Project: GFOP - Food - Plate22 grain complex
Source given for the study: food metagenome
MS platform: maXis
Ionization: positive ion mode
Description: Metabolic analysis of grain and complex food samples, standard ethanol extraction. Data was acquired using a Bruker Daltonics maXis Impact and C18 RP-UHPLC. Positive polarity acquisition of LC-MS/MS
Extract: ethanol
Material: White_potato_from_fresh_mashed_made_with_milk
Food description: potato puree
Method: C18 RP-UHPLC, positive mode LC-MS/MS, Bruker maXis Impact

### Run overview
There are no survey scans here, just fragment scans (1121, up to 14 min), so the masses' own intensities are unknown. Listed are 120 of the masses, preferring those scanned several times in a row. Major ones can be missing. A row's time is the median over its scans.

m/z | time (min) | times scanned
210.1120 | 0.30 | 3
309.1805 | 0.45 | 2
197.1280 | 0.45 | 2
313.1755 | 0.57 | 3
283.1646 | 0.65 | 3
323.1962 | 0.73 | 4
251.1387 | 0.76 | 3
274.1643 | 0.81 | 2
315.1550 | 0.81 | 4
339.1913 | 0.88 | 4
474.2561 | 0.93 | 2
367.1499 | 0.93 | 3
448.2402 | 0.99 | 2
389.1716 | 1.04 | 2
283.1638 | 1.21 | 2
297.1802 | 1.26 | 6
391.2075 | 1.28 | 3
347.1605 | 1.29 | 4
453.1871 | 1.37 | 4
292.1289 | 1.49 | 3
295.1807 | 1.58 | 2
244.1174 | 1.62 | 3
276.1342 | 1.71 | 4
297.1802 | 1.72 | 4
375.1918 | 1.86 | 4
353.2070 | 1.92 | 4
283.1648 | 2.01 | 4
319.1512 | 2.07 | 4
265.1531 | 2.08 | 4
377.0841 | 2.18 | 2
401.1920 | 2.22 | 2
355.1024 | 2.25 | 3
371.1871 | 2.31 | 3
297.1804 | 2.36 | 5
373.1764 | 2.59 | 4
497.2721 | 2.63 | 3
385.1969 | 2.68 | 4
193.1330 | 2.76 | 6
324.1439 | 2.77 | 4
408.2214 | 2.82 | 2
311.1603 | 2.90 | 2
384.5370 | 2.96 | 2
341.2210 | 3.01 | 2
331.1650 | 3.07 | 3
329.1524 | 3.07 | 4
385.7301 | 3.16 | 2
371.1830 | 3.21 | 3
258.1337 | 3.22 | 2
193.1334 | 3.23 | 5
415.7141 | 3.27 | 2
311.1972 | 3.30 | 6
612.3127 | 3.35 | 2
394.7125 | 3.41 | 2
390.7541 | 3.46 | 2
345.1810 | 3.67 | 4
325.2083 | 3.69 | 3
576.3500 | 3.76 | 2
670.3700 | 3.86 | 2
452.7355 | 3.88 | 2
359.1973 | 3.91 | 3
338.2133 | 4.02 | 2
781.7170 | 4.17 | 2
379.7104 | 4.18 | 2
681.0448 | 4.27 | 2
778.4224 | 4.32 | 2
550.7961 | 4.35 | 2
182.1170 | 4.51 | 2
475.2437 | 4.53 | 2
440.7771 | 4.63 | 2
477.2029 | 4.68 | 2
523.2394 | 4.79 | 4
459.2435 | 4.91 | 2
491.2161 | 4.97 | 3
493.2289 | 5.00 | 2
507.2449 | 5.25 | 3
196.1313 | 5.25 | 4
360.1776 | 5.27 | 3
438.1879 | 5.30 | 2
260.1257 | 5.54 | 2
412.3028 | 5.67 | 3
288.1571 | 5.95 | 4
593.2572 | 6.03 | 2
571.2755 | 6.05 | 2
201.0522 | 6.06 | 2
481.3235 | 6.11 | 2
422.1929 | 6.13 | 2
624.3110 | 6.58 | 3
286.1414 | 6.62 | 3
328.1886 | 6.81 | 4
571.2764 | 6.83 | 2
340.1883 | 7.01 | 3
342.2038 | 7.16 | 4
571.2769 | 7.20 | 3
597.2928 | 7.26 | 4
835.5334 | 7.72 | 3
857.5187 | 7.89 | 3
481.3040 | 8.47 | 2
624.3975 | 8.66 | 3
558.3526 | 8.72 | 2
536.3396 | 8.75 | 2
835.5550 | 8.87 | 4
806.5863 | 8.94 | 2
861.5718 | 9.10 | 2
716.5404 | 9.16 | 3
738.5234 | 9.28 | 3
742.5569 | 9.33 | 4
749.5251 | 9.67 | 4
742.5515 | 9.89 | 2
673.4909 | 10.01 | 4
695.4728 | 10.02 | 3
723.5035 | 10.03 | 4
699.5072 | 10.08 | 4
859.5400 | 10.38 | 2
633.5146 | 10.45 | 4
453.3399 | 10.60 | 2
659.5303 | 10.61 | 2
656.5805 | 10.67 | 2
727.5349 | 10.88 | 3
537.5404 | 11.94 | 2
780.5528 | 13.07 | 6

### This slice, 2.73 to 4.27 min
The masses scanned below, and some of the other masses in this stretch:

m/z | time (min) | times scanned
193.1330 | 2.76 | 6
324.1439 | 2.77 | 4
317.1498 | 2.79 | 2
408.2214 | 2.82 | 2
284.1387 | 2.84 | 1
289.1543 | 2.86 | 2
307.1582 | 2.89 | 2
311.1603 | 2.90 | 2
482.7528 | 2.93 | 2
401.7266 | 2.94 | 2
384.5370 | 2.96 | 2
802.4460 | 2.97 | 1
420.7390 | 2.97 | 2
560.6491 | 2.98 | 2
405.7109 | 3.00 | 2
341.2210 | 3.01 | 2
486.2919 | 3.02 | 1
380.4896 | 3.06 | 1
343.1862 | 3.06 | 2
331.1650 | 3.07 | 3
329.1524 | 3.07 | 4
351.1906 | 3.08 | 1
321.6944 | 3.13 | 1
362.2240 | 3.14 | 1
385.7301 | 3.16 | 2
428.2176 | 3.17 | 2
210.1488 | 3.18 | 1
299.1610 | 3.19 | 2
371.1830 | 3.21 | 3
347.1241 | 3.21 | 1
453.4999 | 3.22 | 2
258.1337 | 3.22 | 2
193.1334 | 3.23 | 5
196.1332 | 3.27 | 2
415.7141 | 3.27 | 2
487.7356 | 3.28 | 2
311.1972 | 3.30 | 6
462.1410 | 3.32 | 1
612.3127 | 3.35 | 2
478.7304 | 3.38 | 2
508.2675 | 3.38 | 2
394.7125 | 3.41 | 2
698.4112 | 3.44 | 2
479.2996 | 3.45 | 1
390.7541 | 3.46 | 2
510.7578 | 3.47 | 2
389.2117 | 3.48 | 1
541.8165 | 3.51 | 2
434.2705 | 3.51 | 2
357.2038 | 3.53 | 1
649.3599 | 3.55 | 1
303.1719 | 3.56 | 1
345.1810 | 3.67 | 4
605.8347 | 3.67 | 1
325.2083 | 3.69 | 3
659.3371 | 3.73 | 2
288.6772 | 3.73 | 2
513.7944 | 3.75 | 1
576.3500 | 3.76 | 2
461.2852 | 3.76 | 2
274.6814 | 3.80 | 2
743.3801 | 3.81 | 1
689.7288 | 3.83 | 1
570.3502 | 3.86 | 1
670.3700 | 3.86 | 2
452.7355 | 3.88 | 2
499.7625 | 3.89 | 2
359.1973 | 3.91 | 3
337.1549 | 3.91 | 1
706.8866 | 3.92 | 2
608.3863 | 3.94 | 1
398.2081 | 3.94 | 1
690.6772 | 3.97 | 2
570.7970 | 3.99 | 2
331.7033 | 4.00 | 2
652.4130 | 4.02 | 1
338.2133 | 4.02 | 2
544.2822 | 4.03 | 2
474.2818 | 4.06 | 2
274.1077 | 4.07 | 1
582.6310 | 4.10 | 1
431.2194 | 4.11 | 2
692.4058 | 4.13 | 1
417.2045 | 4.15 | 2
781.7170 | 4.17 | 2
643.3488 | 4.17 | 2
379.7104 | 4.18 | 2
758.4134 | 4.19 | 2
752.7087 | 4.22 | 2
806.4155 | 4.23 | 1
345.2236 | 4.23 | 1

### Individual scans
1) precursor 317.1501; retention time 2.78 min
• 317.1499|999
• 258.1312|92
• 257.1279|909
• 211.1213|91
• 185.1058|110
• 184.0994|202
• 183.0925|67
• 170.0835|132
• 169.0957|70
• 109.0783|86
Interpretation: Tentative composition C17H21N2O4+. Confidence 0.55.
Assigned peaks: 169.0957 C8H13N2O2+; 183.0925 C12H11N2+; 185.1058 C12H13N2+; 211.1213 C14H15N2+; 257.1279 C15H17N2O2+ (loss of C2H4O2); 317.1499 C17H21N2O4+ (precursor)

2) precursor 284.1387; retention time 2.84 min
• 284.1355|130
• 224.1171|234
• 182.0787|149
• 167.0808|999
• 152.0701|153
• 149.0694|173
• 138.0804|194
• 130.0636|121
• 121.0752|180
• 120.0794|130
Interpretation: Tentative composition C16H18N3O2+. Confidence 0.84.
Assigned peaks: 120.0794 C8H10N+; 121.0752 C7H9N2+; 130.0636 C9H8N+; 149.0694 C8H9N2O+; 152.0701 C8H10NO2+; 167.0808 C8H11N2O2+; 224.1171 C14H14N3+ (loss of C2H4O2); 284.1355 C16H18N3O2+ (precursor)

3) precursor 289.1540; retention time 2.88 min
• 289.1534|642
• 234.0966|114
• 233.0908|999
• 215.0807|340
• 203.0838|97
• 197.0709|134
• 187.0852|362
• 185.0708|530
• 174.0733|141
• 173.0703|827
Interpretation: Tentative composition C16H21N2O3+. Confidence 0.53.
Assigned peaks: 173.0703 C10H9N2O+; 185.0708 C11H9N2O+; 187.0852 C11H11N2O+; 215.0807 C12H11N2O2+ (loss of C4H10O); 233.0908 C12H13N2O3+ (loss of C4H8); 289.1534 C16H21N2O3+ (precursor)

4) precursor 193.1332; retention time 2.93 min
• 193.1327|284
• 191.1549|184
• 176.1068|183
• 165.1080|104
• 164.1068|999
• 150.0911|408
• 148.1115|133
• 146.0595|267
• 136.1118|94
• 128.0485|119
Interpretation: Ion C11H17N2O+, likely [M+H]+ of C11H16N2O; structure open. Confidence 0.89.
Assigned peaks: 136.1118 C9H14N+ (loss of C2H3NO); 148.1115 C10H14N+ (loss of CH3NO); 150.0911 C9H12NO+ (loss of C2H5N); 164.1068 C10H14NO+ (loss of CH3N); 176.1068 C11H14NO+ (loss of NH3); 193.1327 C11H17N2O+ (precursor)

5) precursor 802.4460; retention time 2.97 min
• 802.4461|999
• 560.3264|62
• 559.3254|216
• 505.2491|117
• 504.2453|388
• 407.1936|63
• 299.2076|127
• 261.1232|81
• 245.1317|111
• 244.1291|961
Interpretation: [M+H]+ of C38H59N9O10; a weak lead is CC(NC(=O)C(N)CCCCN)C(=O)NC(C(=O)N1CCCC1C(=O)NC(Cc1ccc(O)cc1)C(=O)N1CCCC1C(=O)NC(CCC(N)=O)C(=O)O)C(C)C or something close to it. Confidence 0.52. Likely class: Carboxylic acids and derivatives.

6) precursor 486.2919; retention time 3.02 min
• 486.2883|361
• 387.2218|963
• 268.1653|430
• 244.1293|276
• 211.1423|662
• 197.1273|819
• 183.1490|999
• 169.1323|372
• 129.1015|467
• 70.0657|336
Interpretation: Ion C22H40N5O7+, likely [M+H]+ of C22H39N5O7; structure open. Confidence 0.94.
Assigned peaks: 70.0657 C4H8N+; 129.1015 C6H13N2O+; 169.1323 C9H17N2O+; 183.1490 C10H19N2O+; 197.1273 C10H17N2O2+; 211.1423 C11H19N2O2+; 268.1653 C13H22N3O3+; 387.2218 C17H31N4O6+ (loss of C5H9NO); 486.2883 C22H40N5O7+ (precursor)

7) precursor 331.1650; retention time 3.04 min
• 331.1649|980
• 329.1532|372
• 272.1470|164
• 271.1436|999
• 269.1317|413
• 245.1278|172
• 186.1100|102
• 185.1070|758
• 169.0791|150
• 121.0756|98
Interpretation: Ion C18H23N2O4+, likely [M+H]+ of C18H22N2O4; structure open. This scan alone may not settle the call. Confidence 0.81.
Chance of each structure for C18H22N2O4 [M+H]+: NC(Cc1ccc(O)cc1)C(=O)NC(Cc1ccccc1)C(O)O 0.32; something else 0.68
Assigned peaks: 121.0756 C7H9N2+; 185.1070 C12H13N2+; 245.1278 C14H17N2O2+ (loss of C4H6O2); 271.1436 C16H19N2O2+ (loss of C2H4O2); 331.1649 C18H23N2O4+ (precursor)

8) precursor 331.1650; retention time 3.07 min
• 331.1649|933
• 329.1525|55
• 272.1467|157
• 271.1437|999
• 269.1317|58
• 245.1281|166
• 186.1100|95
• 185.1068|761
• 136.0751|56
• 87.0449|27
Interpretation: Ion C18H23N2O4+, likely [M+H]+ of C18H22N2O4; structure open. This scan alone may not settle the call. Confidence 0.81.
Chance of each structure for C18H22N2O4 [M+H]+: NC(Cc1ccc(O)cc1)C(=O)NC(Cc1ccccc1)C(O)O 0.32; something else 0.68
Assigned peaks: 136.0751 C8H10NO+; 185.1068 C12H13N2+; 245.1281 C14H17N2O2+ (loss of C4H6O2); 271.1437 C16H19N2O2+ (loss of C2H4O2); 331.1649 C18H23N2O4+ (precursor)

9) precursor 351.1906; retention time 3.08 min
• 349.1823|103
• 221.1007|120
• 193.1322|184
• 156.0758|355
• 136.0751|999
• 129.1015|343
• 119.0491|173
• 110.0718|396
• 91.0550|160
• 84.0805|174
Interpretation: Tentative composition C18H27N2O5+. Confidence 0.67.
Assigned peaks: 84.0805 C5H10N+; 91.0550 C7H7+; 119.0491 C8H7O+; 129.1015 C6H13N2O+; 136.0751 C8H10NO+; 193.1322 C11H17N2O+

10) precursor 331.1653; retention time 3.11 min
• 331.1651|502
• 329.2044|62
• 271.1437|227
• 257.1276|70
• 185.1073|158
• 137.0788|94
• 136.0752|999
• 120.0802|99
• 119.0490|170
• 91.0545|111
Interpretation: Ion C18H23N2O4+, likely [M+H]+ of C18H22N2O4; structure open. Confidence 0.87.
Chance of each structure for C18H22N2O4 [M+H]+: NC(Cc1ccc(O)cc1)C(=O)NC(Cc1ccccc1)C(O)O 0.39; something else 0.61
Assigned peaks: 91.0545 C7H7+; 119.0490 C8H7O+; 120.0802 C8H10N+; 136.0752 C8H10NO+; 185.1073 C12H13N2+; 257.1276 C15H17N2O2+ (loss of C3H6O2); 271.1437 C16H19N2O2+ (loss of C2H4O2); 331.1651 C18H23N2O4+ (precursor)

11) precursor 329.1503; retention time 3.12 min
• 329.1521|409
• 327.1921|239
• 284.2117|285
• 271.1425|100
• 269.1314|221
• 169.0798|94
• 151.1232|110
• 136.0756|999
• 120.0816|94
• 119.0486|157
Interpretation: [M+H]+ of C18H20N2O4; a weak lead is Tyr-Phe, NC(Cc1ccc(O)cc1)C(=O)NC(Cc1ccccc1)C(=O)O or something close to it. Confidence 0.53.
Chance of each structure for C18H20N2O4 [M+H]+: Tyr-Phe, NC(Cc1ccc(O)cc1)C(=O)NC(Cc1ccccc1)C(=O)O 0.20; something else 0.80
Assigned peaks: 119.0486 C8H7O+; 120.0816 C8H10N+; 136.0756 C8H10NO+; 151.1232 C9H15N2+; 271.1425 C16H19N2O2+ (loss of C2H2O2); 329.1521 C18H21N2O4+ (precursor)

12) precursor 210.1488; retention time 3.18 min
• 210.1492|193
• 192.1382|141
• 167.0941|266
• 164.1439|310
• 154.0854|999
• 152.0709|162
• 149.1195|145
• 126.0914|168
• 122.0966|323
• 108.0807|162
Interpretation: Ion C12H20NO2+, likely [M+H]+ of C12H19NO2; structure open. Confidence 0.82.
Assigned peaks: 108.0807 C7H10N+; 122.0966 C8H12N+ (loss of C4H8O2); 126.0914 C7H12NO+ (loss of C5H8O); 152.0709 C8H10NO2+ (loss of C4H10); 154.0854 C8H12NO2+ (loss of C4H8); 164.1439 C11H18N+ (loss of CH2O2); 192.1382 C12H18NO+ (loss of H2O); 210.1492 C12H20NO2+ (precursor)

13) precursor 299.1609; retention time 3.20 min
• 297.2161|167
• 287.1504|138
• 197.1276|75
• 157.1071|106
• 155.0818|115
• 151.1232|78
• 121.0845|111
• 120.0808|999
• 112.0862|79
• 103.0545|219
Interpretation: Tentative composition C14H23N2O5+. This ion alone may not settle the call. Confidence 0.58.
Assigned peaks: 103.0545 C8H7+; 120.0808 C8H10N+; 151.1232 C9H15N2+; 155.0818 C7H11N2O2+; 197.1276 C10H17N2O2+

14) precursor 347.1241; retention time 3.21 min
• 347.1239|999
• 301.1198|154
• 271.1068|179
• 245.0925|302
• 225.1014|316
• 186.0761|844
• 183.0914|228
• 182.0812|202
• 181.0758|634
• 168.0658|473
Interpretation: Ion C17H19N2O6+, likely [M+H]+ of C17H18N2O6; structure open. Confidence 0.71.
Chance of each structure for C17H18N2O6 [M+H]+: Nifedipine, COC(=O)C1=C(C)NC(C)=C(C(=O)OC)C1c1ccccc1[N+](=O)[O-] 0.10; COC(=O)C1=C(C(=O)OC)N(c2cc(OC)cc3cc[nH]c23)COC1 0.06; COC(=O)C1=C(C(=O)OC)N(c2cccc3c2NC(=O)CC3)COC1 0.04; COC(=O)C1=C(C(=O)OC)N(c2cccc3c2CNC(=O)C3)COC1 0.04; COC(=O)C1=C(C(=O)OC)N(c2cccc3c2CCNC3=O)COC1 0.04; something else 0.72
Assigned peaks: 168.0658 C8H10NO3+; 181.0758 C12H9N2+; 183.0914 C12H11N2+; 186.0761 C8H12NO4+; 225.1014 C14H13N2O+; 245.0925 C13H13N2O3+; 271.1068 C15H15N2O3+ (loss of C2H4O3); 301.1198 C16H17N2O4+ (loss of CH2O2); 347.1239 C17H19N2O6+ (precursor)

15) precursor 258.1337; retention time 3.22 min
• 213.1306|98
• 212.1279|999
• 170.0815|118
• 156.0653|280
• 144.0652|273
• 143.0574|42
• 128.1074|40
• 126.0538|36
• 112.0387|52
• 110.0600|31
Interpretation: Ion C12H20NO5+, likely [M+H]+ of C12H19NO5; structure open. Confidence 0.92.
Chance of each structure for C12H19NO5 [M+H]+: COC(=O)C1CC(=O)N(C(CC(C)C)C(=O)O)C1 0.11; CCC(C)C(C(=O)O)N1CC(C(=O)OC)CC1=O 0.06; something else 0.83
Assigned peaks: 112.0387 C5H6NO2+; 144.0652 C6H10NO3+; 156.0653 C7H10NO3+; 170.0815 C8H12NO3+ (loss of C4H8O2); 212.1279 C11H18NO3+ (loss of CH2O2)

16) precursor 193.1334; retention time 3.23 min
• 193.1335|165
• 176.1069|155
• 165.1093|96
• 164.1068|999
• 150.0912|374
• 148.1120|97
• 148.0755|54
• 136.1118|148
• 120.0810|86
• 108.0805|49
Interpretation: Ion C11H17N2O+, likely [M+H]+ of C11H16N2O; structure open. Confidence 0.92.
Assigned peaks: 108.0805 C7H10N+ (loss of C4H7NO); 120.0810 C8H10N+ (loss of C3H7NO); 136.1118 C9H14N+ (loss of C2H3NO); 148.0755 C9H10NO+ (loss of C2H7N); 148.1120 C10H14N+ (loss of CH3NO); 150.0912 C9H12NO+ (loss of C2H5N); 164.1068 C10H14NO+ (loss of CH3N); 176.1069 C11H14NO+ (loss of NH3); 193.1335 C11H17N2O+ (precursor)

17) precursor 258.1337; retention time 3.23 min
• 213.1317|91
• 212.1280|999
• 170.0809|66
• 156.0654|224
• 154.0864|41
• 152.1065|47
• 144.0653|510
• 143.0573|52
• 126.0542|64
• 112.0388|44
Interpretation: Ion C12H20NO5+, likely [M+H]+ of C12H19NO5; structure open. Confidence 0.78.
Assigned peaks: 112.0388 C5H6NO2+; 126.0542 C6H8NO2+; 144.0653 C6H10NO3+; 152.1065 C9H14NO+; 154.0864 C8H12NO2+; 156.0654 C7H10NO3+; 170.0809 C8H12NO3+ (loss of C4H8O2); 212.1280 C11H18NO3+ (loss of CH2O2)

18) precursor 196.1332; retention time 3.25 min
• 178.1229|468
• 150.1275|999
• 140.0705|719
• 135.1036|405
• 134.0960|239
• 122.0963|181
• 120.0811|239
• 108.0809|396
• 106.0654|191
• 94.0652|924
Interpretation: Ion formula C11H18NO2+; adduct and structure open. Confidence 0.99.
Assigned peaks: 94.0652 C6H8N+; 106.0654 C7H8N+ (loss of C4H10O2); 108.0809 C7H10N+ (loss of C4H8O2); 120.0811 C8H10N+ (loss of C3H8O2); 122.0963 C8H12N+ (loss of C3H6O2); 134.0960 C9H12N+ (loss of C2H6O2); 140.0705 C7H10NO2+ (loss of C4H8); 150.1275 C10H16N+ (loss of CH2O2); 178.1229 C11H16NO+ (loss of H2O)

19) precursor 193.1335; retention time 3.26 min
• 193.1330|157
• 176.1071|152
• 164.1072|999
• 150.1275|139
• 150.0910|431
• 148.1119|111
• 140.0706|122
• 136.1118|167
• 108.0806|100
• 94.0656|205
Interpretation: Ion C11H17N2O+, likely [M+H]+ of C11H16N2O; structure open. Confidence 0.89.
Assigned peaks: 94.0656 C6H8N+ (loss of C5H9NO); 108.0806 C7H10N+ (loss of C4H7NO); 136.1118 C9H14N+ (loss of C2H3NO); 148.1119 C10H14N+ (loss of CH3NO); 150.0910 C9H12NO+ (loss of C2H5N); 150.1275 C10H16N+ (loss of HNCO); 164.1072 C10H14NO+ (loss of CH3N); 176.1071 C11H14NO+ (loss of NH3); 193.1330 C11H17N2O+ (precursor)

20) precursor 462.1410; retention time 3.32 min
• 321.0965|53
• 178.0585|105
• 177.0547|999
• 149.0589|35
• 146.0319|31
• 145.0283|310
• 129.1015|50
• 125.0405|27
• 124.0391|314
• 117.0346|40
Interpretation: Ion C22H24NO10+, likely [M+H]+ of C22H23NO10; structure open. Confidence 0.94.
Chance of each structure for C22H23NO10 [M+H]+: COc1cc(C=CC(=O)OCC2OC(OC(=O)c3cccnc3)C(O)C(O)C2O)ccc1O (in silico) 0.10; COc1cc(C=CC(=O)OCC2OC([n+]3cccc(C(=O)[O-])c3)C(O)C(O)C2O)ccc1O (in silico) 0.06; something else 0.84
Assigned peaks: 117.0346 C8H5O+; 124.0391 C6H6NO2+; 145.0283 C9H5O2+; 177.0547 C10H9O3+; 321.0965 C16H17O7+

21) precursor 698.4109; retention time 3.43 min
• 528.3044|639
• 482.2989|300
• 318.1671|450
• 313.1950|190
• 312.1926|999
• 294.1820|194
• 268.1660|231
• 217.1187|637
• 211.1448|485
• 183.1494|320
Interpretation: Ion C32H56N7O10+, likely [M+H]+ of C32H55N7O10; structure open. Confidence 0.99.
Assigned peaks: 183.1494 C10H19N2O+

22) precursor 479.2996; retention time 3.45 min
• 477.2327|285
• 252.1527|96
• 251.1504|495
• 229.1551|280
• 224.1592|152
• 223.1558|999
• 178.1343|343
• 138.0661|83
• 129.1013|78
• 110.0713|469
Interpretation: Ion C23H39N6O5+, likely [M+H]+ of C23H38N6O5; structure open. Confidence 0.90.
Chance of each structure for C23H38N6O5 [M+H]+: CC(C)CC(NC(=O)C1CCCN1C(=O)C(CC(C)C)NC(=O)C(N)Cc1cnc[nH]1)C(=O)O (in silico) 0.11; something else 0.89
Assigned peaks: 110.0713 C5H8N3+; 129.1013 C6H13N2O+; 138.0661 C6H8N3O+; 178.1343 C10H16N3+

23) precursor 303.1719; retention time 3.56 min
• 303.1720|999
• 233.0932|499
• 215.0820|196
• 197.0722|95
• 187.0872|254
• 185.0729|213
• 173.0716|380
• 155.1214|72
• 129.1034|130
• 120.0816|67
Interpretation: Tentative composition C17H23N2O3+. Confidence 0.55.
Assigned peaks: 120.0816 C8H10N+; 129.1034 C6H13N2O+; 173.0716 C10H9N2O+; 187.0872 C11H11N2O+; 215.0820 C12H11N2O2+ (loss of C5H12O); 233.0932 C12H13N2O3+ (loss of C5H10)

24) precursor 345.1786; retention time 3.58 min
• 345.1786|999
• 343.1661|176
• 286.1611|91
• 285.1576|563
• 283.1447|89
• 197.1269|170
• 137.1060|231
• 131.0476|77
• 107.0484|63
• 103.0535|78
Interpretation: Tentative composition C19H25N2O4+. This scan alone may not settle the call. Confidence 0.74.
Assigned peaks: 103.0535 C8H7+; 107.0484 C7H7O+; 131.0476 C9H7O+; 137.1060 C8H13N2+; 197.1269 C10H17N2O2+; 283.1447 C17H19N2O2+ (loss of C2H6O2); 285.1576 C17H21N2O2+ (loss of C2H4O2); 345.1786 C19H25N2O4+ (precursor)

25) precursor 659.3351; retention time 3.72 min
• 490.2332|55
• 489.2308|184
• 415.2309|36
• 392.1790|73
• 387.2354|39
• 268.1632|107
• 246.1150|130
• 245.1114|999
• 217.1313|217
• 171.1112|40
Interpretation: [M+H]+ of C32H46N6O9; probably CC(NC(=O)C(N)C(C)C)C(=O)N1CCCC1C(=O)NC(Cc1ccccc1)C(=O)N1CCCC1C(=O)NC(CCC(=O)O)C(=O)O or a near isomer. Confidence 0.80. Likely class: Carboxylic acids and derivatives.
Assigned peaks: 171.1112 C8H15N2O2+

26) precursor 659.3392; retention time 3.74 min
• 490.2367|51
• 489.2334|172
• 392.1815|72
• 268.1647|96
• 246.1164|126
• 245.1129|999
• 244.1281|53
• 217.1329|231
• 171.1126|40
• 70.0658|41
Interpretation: [M+H]+ of C32H46N6O9; probably CC(NC(=O)C(N)C(C)C)C(=O)N1CCCC1C(=O)NC(Cc1ccccc1)C(=O)N1CCCC1C(=O)NC(CCC(=O)O)C(=O)O or a near isomer. Confidence 0.80.
Assigned peaks: 70.0658 C4H8N+; 217.1329 C13H17N2O+; 244.1281 C10H18N3O4+; 268.1647 C13H22N3O3+

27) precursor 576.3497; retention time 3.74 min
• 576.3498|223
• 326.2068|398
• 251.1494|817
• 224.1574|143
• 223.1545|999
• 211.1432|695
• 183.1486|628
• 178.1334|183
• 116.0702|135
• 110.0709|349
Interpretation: Ion C28H46N7O6+, likely [M+H]+ of C28H45N7O6; structure open. Confidence 0.97.
Assigned peaks: 110.0709 C5H8N3+; 116.0702 C5H10NO2+; 178.1334 C10H16N3+; 183.1486 C10H19N2O+; 211.1432 C11H19N2O2+; 576.3498 C28H46N7O6+ (precursor)

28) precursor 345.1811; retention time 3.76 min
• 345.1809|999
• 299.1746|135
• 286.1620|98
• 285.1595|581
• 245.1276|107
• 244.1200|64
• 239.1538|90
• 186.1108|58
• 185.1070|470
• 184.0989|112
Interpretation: Ion C19H25N2O4+, likely [M+H]+ of C19H24N2O4; structure open. Confidence 0.70.
Assigned peaks: 185.1070 C12H13N2+; 239.1538 C16H19N2+; 245.1276 C14H17N2O2+; 285.1595 C17H21N2O2+ (loss of C2H4O2); 299.1746 C18H23N2O2+ (loss of CH2O2); 345.1809 C19H25N2O4+ (precursor)

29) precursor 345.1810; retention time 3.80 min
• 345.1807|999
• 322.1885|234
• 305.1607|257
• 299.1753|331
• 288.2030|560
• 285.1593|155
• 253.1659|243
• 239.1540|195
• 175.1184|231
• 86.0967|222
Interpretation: Tentative composition C19H25N2O4+. This scan alone may not settle the call. Confidence 0.78.
Assigned peaks: 86.0967 C5H12N+; 239.1540 C16H19N2+; 285.1593 C17H21N2O2+ (loss of C2H4O2); 299.1753 C18H23N2O2+ (loss of CH2O2); 345.1807 C19H25N2O4+ (precursor)

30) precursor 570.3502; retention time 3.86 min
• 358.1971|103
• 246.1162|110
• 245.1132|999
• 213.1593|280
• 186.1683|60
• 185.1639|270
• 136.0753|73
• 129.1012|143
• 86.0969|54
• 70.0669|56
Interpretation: Tentative composition C27H48N5O8+. This scan alone may not settle the call. Confidence 0.70.
Chance of each structure for C27H47N5O8 [M+H]+: CCC(C)C(NC(=O)C1CCCN1)C(=O)NC(C(=O)NC(C(=O)NC(CCC(=O)O)C(=O)O)C(C)C)C(C)CC 0.14; CC(C)CC(NC(=O)C(CC(C)C)NC(=O)C1CCCN1C(=O)C(N)C(C)C)C(=O)NC(CCC(=O)O)C(=O)O 0.03; something else 0.83
Assigned peaks: 86.0969 C5H12N+; 129.1012 C6H13N2O+; 136.0753 C8H10NO+; 185.1639 C10H21N2O+; 213.1593 C11H21N2O2+; 245.1132 C10H17N2O5+; 358.1971 C16H28N3O6+

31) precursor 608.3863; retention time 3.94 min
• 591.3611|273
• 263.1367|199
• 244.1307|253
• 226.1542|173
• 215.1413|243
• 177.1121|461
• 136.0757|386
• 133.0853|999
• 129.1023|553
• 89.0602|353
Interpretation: Tentative composition C26H58NO14+. Confidence 0.74.
Assigned peaks: 89.0602 C4H9O2+; 133.0853 C6H13O3+; 177.1121 C8H17O4+; 215.1413 C15H19O+; 244.1307 C15H18NO2+; 591.3611 C26H55O14+ (loss of NH3)

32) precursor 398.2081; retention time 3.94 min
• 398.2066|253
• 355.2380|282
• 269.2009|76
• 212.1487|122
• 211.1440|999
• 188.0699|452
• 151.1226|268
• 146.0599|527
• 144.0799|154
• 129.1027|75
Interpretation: Tentative composition C22H28N3O4+. Confidence 0.53.
Assigned peaks: 129.1027 C6H13N2O+; 144.0799 C10H10N+; 146.0599 C9H8NO+; 151.1226 C9H15N2+; 188.0699 C11H10NO2+; 211.1440 C11H19N2O2+; 269.2009 C18H25N2+; 398.2066 C22H28N3O4+ (precursor)

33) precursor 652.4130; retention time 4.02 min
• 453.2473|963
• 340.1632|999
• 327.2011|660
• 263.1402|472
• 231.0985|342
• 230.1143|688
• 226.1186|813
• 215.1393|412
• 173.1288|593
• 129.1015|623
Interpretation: Ion formula C28H62NO15+; adduct and structure open. Confidence 0.93. Likely class: Organooxygen compounds. This scan alone may not settle the call.
Assigned peaks: 231.0985 C14H15O3+; 263.1402 C19H19O+; 327.2011 C14H31O8+

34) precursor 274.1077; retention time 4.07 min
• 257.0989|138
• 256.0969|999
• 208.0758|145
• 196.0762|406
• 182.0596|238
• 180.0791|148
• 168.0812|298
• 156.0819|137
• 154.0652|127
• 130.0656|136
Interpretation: Ion C15H16NO4+, likely [M+H]+ of C15H15NO4; structure open. Confidence 0.75.
Assigned peaks: 130.0656 C9H8N+; 154.0652 C11H8N+; 156.0819 C11H10N+; 168.0812 C12H10N+; 180.0791 C13H10N+ (loss of C2H6O4); 182.0596 C12H8NO+ (loss of C3H8O3); 196.0762 C13H10NO+ (loss of C2H6O3); 208.0758 C14H10NO+; 256.0969 C15H14NO3+ (loss of H2O)

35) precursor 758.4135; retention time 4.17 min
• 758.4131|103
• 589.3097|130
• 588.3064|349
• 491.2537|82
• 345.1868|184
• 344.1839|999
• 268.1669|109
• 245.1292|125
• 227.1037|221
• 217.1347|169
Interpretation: Ion C37H56N7O10+, likely [M+H]+ of C37H55N7O10; structure open. Confidence 0.88.
Chance of each structure for C37H55N7O10 [M+H]+: CC(NC(=O)C(N)C(C)C)C(=O)N1CCCC1C(=O)NC(Cc1ccccc1)C(=O)N1CCCC1C(=O)NC(CCC(=O)O)C(=O)NC(C(=O)O)C(C)C (in silico) 0.22; something else 0.78
Assigned peaks: 217.1347 C13H17N2O+; 758.4131 C37H56N7O10+ (precursor)

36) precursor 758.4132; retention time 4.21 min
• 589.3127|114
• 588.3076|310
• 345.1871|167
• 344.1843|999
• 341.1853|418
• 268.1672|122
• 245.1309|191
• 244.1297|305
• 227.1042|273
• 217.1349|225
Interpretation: Ion C37H56N7O10+, likely [M+H]+ of C37H55N7O10; structure open. Confidence 0.84. Likely class: Carboxylic acids and derivatives.
Chance of each structure for C37H55N7O10 [M+H]+: CC(NC(=O)C(N)C(C)C)C(=O)N1CCCC1C(=O)NC(Cc1ccccc1)C(=O)N1CCCC1C(=O)NC(CCC(=O)O)C(=O)NC(C(=O)O)C(C)C (in silico) 0.22; something else 0.78
Assigned peaks: 217.1349 C13H17N2O+; 245.1309 C19H17+

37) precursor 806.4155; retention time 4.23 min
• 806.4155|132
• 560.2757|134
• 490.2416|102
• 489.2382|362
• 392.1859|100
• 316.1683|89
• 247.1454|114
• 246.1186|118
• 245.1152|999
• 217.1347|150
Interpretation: [M+H]+ of C41H55N7O10; a weak lead is CC(NC(=O)C(NC(=O)C(N)Cc1ccccc1)C(C)C)C(=O)N1CCCC1C(=O)NC(Cc1ccccc1)C(=O)N1CCCC1C(=O)NC(CCC(=O)O)C(=O)O or something close to it. Confidence 0.60. Likely class: Carboxylic acids and derivatives.
Assigned peaks: 217.1347 C13H17N2O+

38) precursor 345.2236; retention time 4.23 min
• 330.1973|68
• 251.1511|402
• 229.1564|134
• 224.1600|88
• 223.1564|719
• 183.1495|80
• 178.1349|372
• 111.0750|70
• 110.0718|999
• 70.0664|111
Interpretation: Reads as magnesium adduct ion (MgC13H34N2O5Na+). Confidence 0.51.

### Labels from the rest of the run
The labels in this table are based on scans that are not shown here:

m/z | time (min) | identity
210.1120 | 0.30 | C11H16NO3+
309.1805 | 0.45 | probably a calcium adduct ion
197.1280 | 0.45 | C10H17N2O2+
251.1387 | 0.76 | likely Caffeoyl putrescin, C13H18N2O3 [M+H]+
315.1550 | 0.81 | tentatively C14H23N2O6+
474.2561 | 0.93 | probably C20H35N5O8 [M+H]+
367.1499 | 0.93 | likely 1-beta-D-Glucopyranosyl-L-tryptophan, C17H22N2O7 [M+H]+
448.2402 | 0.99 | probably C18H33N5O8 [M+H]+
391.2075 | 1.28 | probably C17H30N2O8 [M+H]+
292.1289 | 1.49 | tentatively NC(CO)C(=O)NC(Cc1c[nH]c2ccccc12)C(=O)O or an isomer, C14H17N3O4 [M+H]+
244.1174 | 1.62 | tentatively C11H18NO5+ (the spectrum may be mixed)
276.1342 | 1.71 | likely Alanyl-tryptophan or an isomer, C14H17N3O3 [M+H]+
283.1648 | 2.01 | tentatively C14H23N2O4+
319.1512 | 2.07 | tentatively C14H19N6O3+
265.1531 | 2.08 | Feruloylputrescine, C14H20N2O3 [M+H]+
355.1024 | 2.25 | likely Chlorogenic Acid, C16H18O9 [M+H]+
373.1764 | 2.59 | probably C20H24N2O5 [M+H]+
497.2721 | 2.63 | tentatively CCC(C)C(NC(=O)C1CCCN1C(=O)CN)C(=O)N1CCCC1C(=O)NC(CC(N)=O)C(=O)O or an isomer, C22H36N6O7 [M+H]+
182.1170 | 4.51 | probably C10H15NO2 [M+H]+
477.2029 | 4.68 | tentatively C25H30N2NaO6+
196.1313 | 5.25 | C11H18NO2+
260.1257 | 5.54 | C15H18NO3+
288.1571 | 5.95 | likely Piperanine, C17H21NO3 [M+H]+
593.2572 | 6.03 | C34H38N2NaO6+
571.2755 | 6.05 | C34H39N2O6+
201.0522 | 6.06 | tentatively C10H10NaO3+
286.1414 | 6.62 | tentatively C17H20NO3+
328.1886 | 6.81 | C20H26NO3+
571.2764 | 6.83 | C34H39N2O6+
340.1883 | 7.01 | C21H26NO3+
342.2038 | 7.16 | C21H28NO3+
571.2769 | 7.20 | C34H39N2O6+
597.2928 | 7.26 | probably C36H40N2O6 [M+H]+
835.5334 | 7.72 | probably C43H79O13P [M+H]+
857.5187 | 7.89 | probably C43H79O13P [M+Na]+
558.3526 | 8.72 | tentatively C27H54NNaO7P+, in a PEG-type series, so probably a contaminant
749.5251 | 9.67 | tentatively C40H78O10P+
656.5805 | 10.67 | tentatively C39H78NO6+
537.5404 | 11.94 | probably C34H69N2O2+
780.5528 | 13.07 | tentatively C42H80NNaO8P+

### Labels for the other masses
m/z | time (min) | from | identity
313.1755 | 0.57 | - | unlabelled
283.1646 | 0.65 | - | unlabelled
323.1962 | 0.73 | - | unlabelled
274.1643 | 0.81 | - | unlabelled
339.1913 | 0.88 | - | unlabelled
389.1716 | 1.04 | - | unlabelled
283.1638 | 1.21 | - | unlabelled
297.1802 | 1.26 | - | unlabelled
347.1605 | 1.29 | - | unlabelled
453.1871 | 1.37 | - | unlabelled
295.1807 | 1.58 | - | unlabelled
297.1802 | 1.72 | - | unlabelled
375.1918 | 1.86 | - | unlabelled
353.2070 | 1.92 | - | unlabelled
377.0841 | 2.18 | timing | probably [M+Na]+ of the molecule that gives 355.1024 (likely Chlorogenic Acid)
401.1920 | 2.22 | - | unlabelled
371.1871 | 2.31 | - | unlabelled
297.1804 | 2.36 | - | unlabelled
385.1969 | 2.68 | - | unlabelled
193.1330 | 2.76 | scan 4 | probably C11H16N2O [M+H]+
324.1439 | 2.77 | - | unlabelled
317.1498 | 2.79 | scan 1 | tentatively C17H21N2O4+
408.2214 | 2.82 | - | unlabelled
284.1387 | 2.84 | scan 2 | tentatively C16H18N3O2+
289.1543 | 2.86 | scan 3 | tentatively C16H21N2O3+
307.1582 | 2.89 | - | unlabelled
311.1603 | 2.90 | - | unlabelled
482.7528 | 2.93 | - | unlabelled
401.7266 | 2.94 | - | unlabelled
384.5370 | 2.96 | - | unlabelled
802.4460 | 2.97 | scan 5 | tentatively CC(NC(=O)C(N)CCCCN)C(=O)NC(C(=O)N1CCCC1C(=O)NC(Cc1ccc(O)cc1)C(=O)N1CCCC1C(=O)NC(CCC(N)=O)C(=O)O)C(C)C or an isomer, C38H59N9O10 [M+H]+
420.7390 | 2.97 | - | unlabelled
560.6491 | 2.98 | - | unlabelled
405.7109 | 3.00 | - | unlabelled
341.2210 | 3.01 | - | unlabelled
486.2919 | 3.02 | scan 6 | probably C22H39N5O7 [M+H]+
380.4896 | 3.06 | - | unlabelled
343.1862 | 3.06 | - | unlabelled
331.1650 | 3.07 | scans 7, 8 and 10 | probably C18H22N2O4 [M+H]+
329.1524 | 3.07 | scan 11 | tentatively Tyr-Phe or an isomer, C18H20N2O4 [M+H]+
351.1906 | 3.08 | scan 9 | tentatively C18H27N2O5+
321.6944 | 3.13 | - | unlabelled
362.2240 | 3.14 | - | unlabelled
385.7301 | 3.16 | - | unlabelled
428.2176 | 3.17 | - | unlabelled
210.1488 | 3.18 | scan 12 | probably C12H19NO2 [M+H]+
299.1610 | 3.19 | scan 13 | tentatively C14H23N2O5+
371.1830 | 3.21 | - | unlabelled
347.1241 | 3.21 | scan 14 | probably C17H18N2O6 [M+H]+
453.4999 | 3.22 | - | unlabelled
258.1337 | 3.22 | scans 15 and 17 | probably C12H19NO5 [M+H]+
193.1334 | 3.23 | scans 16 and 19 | probably C11H16N2O [M+H]+
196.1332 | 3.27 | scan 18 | C11H18NO2+
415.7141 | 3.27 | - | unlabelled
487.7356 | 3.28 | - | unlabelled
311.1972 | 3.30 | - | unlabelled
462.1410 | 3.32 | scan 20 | probably C22H23NO10 [M+H]+
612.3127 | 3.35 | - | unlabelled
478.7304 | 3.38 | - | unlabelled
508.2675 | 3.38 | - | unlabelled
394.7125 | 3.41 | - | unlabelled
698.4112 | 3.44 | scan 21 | probably C32H55N7O10 [M+H]+
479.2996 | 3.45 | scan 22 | probably C23H38N6O5 [M+H]+
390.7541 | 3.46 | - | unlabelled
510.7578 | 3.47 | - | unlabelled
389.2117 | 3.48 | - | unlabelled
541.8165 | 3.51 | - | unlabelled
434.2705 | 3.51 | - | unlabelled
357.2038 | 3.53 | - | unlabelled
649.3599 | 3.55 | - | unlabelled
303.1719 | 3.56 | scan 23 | tentatively C17H23N2O3+
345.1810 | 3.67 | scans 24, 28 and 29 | probably C19H24N2O4 [M+H]+
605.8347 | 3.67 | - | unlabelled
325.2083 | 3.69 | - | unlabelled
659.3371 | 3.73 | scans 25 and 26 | likely CC(NC(=O)C(N)C(C)C)C(=O)N1CCCC1C(=O)NC(Cc1ccccc1)C(=O)N1CCCC1C(=O)NC(CCC(=O)O)C(=O)O or an isomer, C32H46N6O9 [M+H]+
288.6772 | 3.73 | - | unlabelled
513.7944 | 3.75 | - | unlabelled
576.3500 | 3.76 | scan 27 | probably C28H45N7O6 [M+H]+
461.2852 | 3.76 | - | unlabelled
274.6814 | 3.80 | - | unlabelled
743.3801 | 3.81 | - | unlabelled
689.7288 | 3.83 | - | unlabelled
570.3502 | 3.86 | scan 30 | tentatively C27H48N5O8+
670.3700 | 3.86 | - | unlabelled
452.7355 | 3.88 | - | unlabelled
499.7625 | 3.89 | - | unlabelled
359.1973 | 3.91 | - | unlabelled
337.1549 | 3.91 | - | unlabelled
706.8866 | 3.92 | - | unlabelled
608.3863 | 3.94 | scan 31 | tentatively C26H58NO14+
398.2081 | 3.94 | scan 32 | tentatively C22H28N3O4+
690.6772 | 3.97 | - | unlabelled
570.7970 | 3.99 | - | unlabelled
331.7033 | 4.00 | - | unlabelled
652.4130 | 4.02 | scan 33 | probably C28H62NO15+
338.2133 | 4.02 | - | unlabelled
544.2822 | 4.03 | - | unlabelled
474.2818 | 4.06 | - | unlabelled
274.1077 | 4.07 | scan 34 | probably C15H15NO4 [M+H]+
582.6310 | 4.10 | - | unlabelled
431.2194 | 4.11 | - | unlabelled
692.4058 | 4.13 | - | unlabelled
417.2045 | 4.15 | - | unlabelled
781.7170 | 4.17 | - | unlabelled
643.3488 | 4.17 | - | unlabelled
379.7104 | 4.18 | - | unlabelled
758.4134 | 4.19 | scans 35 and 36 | probably C37H55N7O10 [M+H]+
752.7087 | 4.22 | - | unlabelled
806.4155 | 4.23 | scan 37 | tentatively CC(NC(=O)C(NC(=O)C(N)Cc1ccccc1)C(C)C)C(=O)N1CCCC1C(=O)NC(Cc1ccccc1)C(=O)N1CCCC1C(=O)NC(CCC(=O)O)C(=O)O or an isomer, C41H55N7O10 [M+H]+
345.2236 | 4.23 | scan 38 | probably a magnesium adduct ion
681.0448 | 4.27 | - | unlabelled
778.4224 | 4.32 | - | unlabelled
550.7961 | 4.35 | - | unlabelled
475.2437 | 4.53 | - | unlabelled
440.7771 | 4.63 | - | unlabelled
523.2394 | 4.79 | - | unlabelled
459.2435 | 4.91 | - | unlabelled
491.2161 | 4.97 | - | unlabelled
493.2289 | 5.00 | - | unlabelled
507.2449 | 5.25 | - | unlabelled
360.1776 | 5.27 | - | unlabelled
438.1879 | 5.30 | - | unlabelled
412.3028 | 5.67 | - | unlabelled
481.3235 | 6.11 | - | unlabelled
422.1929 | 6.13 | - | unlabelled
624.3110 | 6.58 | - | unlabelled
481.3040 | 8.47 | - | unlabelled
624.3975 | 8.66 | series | probably an ethoxylated polymer, in a series 44.026 Da apart in neutral mass
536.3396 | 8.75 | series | probably an ethoxylated polymer, in a series 44.026 Da apart in neutral mass
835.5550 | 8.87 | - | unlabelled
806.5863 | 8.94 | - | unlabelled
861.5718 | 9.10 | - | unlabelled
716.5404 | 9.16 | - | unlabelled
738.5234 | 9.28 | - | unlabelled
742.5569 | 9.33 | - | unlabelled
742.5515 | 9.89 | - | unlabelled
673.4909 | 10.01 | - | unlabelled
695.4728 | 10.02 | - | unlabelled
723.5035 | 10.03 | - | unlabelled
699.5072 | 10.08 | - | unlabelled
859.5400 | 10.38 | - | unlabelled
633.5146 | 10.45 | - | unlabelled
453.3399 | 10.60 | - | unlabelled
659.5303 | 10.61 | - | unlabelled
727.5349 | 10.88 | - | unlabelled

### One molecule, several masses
- At 2.25 min, 2 masses probably come from one molecule, likely Chlorogenic Acid (C16H18O9): 355.1024 [M+H]+ and 377.0841 [M+Na]+.